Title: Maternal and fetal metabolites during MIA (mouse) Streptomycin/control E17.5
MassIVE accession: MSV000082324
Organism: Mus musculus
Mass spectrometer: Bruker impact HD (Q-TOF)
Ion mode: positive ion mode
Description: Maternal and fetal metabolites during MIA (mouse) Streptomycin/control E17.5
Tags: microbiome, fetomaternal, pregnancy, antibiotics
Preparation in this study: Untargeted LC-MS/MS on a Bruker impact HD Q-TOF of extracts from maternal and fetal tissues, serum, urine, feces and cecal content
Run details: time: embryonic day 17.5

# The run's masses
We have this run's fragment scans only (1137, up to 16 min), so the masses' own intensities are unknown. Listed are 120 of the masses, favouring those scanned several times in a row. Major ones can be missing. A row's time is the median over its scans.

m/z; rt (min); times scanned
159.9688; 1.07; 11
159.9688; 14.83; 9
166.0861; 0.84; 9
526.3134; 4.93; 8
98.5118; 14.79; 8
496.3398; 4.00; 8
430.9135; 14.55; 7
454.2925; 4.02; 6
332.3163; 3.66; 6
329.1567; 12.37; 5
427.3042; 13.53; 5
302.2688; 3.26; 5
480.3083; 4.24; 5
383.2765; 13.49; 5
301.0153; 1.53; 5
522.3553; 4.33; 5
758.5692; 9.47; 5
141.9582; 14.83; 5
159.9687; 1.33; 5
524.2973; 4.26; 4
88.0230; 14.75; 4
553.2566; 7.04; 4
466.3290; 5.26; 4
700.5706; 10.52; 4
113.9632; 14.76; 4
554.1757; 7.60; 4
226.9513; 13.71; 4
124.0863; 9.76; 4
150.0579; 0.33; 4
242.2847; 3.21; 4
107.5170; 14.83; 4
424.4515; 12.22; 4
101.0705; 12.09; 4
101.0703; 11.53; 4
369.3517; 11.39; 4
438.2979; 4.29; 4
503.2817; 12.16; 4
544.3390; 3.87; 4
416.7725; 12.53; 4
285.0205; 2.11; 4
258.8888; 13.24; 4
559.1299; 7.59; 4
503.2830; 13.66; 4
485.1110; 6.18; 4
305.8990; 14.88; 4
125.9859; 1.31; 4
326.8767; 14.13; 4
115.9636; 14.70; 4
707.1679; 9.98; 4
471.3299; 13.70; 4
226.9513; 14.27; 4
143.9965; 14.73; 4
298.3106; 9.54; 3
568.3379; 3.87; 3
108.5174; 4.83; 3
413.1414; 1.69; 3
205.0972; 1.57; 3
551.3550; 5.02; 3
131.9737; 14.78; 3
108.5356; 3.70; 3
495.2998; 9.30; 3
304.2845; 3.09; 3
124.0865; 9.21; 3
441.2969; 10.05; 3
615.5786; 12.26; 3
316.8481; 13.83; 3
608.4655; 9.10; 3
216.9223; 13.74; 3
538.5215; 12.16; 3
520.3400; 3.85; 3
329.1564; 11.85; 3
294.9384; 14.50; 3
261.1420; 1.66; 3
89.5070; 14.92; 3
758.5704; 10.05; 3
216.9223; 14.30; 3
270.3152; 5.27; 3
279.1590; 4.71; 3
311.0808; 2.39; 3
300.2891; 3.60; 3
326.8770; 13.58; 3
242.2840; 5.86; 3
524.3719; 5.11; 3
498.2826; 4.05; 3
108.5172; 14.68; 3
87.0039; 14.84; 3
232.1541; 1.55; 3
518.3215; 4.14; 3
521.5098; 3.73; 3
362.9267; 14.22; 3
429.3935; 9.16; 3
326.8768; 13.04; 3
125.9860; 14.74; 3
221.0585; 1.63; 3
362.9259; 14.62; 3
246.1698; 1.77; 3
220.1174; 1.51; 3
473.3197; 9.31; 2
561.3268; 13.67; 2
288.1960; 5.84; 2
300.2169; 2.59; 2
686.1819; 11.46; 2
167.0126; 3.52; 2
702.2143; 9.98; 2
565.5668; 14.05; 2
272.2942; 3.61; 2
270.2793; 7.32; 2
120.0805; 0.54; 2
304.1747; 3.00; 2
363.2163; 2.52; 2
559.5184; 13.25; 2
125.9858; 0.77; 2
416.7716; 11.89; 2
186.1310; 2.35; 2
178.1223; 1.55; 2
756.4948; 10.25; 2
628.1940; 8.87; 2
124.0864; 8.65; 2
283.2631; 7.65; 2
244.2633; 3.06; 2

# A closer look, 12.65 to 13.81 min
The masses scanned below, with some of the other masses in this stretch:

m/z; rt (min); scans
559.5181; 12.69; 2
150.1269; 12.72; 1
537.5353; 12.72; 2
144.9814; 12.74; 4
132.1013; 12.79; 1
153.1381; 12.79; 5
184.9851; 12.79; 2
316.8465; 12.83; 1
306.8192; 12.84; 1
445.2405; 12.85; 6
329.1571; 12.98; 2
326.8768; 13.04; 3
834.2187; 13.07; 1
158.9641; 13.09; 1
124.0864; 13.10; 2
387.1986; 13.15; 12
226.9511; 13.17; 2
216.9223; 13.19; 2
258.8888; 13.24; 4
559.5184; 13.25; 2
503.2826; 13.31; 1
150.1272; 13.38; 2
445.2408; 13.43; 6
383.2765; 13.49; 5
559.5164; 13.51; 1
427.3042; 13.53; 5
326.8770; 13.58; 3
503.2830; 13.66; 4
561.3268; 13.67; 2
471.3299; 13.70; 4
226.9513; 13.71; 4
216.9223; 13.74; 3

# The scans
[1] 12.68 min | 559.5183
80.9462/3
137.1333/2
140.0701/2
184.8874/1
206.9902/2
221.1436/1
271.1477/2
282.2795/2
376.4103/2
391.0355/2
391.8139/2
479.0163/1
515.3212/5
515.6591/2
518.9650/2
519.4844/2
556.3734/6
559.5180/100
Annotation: The ion is C34H68N2NaO2+. Another ion of the same compound would help confirm this.

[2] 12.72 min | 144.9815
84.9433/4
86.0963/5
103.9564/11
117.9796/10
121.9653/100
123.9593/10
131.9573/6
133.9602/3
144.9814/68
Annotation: Reads as inorganic or metal-containing ion. Confidence 0.80.

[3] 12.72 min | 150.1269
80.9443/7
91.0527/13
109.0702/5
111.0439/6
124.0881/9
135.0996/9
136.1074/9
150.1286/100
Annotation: Tentative composition C10H16N+. This scan alone may not settle the call.

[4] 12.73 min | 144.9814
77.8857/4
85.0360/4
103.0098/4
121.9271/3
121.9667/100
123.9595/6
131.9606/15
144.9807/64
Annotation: Reads as inorganic or metal-containing ion. Confidence 0.80.

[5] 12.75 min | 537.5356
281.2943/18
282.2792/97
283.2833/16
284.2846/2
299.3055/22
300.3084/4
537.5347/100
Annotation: Tentatively N-[2-(hexadecanoylamino)ethyl]hexadecanamide, CCCCCCCCCCCCCCCC(=O)NCCNC(=O)CCCCCCCCCCCCCCC or a related isomer (C34H68N2O2, [M+H]+). Confidence 0.51.
Peak assignments:
281.2943 C18H37N2+
282.2792 C18H36NO+
299.3055 C18H39N2O+
537.5347 precursor
Chance of each structure for C34H68N2O2 [M+H]+:
N-[2-(hexadecanoylamino)ethyl]hexadecanamide, CCCCCCCCCCCCCCCC(=O)NCCNC(=O)CCCCCCCCCCCCCCC 0.40
none of these 0.60

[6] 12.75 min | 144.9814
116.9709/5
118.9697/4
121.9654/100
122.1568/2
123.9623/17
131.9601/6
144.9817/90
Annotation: Reads as inorganic or metal-containing ion. Confidence 0.80.

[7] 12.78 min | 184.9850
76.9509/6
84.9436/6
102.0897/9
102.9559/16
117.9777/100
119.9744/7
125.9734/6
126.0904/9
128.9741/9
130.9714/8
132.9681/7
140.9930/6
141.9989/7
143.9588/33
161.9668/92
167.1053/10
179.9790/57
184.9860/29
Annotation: Reads as inorganic or metal-containing ion. Confidence 0.80.

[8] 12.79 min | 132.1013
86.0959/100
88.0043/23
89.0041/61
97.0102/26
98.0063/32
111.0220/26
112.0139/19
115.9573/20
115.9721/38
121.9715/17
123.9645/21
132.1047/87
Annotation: Losses from the precursor: CH2O2 to 86.0959. No confident formula. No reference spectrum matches.

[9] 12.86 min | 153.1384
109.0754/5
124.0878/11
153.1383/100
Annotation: Tentative composition C9H17N2+. This scan alone may not settle the call.

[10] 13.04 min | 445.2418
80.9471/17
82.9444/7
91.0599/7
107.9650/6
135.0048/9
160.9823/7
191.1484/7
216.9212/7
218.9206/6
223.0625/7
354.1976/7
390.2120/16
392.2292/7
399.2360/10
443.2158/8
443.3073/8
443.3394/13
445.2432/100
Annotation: Losses from the precursor: CH2O2 to 399.2360. No confident formula. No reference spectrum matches.

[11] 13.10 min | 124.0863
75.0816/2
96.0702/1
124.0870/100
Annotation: The ion is C6H10N3+. This scan alone may not settle the call.

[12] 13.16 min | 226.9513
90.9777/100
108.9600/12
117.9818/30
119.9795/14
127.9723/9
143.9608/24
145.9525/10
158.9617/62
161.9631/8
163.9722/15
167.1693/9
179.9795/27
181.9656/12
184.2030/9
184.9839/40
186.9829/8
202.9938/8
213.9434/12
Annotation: Reads as salt cluster ion. Confidence 0.80.

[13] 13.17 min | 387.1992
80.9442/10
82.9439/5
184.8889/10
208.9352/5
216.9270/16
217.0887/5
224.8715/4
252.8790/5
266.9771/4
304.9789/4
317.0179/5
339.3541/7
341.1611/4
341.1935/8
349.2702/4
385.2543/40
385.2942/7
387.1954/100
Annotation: Losses from the precursor: CH2O2 to 341.1935. No confident formula. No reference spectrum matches.

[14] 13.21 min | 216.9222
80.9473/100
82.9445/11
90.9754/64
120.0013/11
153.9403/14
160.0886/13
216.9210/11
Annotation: Likely salt cluster ion: C2O2ClF3Na3+. Confidence 0.97.

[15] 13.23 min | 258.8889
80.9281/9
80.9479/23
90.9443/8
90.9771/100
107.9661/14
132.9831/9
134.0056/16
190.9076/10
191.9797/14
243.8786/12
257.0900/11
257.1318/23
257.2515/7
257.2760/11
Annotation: Reads as inorganic or metal-containing ion. This scan alone may not settle the call. Confidence 0.77.

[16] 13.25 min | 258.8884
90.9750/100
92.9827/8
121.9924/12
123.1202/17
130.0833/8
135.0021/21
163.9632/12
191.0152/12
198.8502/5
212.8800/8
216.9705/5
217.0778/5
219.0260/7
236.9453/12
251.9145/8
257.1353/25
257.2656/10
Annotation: Reads as inorganic or metal-containing ion. This scan alone may not settle the call. Confidence 0.74.

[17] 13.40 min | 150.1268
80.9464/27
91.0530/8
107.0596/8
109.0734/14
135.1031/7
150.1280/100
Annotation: Tentative composition C10H16N+. This scan alone may not settle the call.

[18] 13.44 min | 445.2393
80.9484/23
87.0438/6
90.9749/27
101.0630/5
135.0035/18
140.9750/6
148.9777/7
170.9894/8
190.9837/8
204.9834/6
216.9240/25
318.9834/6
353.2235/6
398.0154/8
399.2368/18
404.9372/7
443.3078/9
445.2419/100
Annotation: Losses from the precursor: CH2O2 to 399.2368. No confident formula. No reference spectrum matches.

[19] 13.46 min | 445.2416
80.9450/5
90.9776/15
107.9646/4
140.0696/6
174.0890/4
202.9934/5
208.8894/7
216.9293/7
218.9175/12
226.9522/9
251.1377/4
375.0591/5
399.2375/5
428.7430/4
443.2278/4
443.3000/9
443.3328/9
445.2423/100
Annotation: Losses from the precursor: CH2O2 to 399.2375. No confident formula. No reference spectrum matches.

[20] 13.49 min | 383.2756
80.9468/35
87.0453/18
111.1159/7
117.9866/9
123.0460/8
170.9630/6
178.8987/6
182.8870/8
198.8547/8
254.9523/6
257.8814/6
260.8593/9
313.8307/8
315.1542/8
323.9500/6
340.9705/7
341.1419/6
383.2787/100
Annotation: No confident formula. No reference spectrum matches.

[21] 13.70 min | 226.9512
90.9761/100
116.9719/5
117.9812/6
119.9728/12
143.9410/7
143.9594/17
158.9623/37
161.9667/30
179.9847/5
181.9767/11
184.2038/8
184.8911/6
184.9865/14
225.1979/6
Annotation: Reads as salt cluster ion. Confidence 0.80.

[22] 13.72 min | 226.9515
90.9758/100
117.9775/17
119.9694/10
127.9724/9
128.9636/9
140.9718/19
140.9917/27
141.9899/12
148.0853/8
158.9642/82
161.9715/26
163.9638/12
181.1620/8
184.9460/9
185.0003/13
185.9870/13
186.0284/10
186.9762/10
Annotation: Reads as salt cluster ion. This scan alone may not settle the call. Confidence 0.78.

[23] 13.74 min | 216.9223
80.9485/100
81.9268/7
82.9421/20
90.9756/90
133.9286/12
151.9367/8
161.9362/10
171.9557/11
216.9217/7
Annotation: Likely salt cluster ion: C2O2ClF3Na3+. Confidence 0.97.

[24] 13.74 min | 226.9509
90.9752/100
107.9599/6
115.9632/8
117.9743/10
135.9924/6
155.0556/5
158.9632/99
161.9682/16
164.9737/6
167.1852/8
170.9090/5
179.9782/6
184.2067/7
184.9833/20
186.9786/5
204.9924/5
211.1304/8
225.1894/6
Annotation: Reads as salt cluster ion. Confidence 0.80.

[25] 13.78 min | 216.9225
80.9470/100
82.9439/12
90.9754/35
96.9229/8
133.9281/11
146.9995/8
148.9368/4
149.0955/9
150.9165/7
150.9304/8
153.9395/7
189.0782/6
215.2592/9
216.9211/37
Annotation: Likely salt cluster ion: C2O2ClF3Na3+. Confidence 0.97.

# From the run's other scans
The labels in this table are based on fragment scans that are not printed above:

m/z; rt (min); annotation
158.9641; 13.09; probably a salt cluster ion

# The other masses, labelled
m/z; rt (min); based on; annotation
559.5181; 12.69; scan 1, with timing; probably [M+Na]+ of the molecule that gives 537.5353 (tentatively N-[2-(hexadecanoylamino)ethyl]hexadecanamide or an isomer), usually a lab contaminant
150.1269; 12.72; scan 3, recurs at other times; tentatively C10H16N+ (perhaps background, or a peak's tail)
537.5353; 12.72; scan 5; tentatively N-[2-(hexadecanoylamino)ethyl]hexadecanamide or an isomer, C34H68N2O2 [M+H]+, usually a lab contaminant
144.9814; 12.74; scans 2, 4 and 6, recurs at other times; probably an inorganic or metal-containing ion (perhaps background, or a peak's tail)
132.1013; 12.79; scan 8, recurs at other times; no label (perhaps background, or a peak's tail)
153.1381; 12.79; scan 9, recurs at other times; tentatively C9H17N2+ (perhaps background, or a peak's tail)
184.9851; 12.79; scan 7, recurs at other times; probably an inorganic or metal-containing ion (perhaps background, or a peak's tail)
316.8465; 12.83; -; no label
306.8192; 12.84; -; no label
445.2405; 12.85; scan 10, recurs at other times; no label (perhaps background, or a peak's tail)
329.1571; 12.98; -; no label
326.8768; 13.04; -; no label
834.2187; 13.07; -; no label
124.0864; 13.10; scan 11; probably C6H10N3+
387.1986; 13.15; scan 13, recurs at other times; no label (perhaps background, or a peak's tail)
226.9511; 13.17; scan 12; probably a salt cluster ion
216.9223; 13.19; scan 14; probably a salt cluster ion
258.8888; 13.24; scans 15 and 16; probably an inorganic or metal-containing ion
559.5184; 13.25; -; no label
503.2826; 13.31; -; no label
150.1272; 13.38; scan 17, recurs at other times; tentatively C10H16N+ (perhaps background, or a peak's tail)
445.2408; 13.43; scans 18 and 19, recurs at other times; no label (perhaps background, or a peak's tail)
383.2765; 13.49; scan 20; no label
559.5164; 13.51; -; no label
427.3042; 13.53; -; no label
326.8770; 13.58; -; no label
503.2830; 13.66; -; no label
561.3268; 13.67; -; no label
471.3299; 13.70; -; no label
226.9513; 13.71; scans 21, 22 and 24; probably a salt cluster ion
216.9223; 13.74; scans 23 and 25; probably a salt cluster ion

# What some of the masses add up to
- At 12.72 min, 2 masses probably come from one molecule, tentatively N-[2-(hexadecanoylamino)ethyl]hexadecanamide or an isomer (C34H68N2O2), usually a lab contaminant: 537.5353 [M+H]+ and 559.5181 [M+Na]+.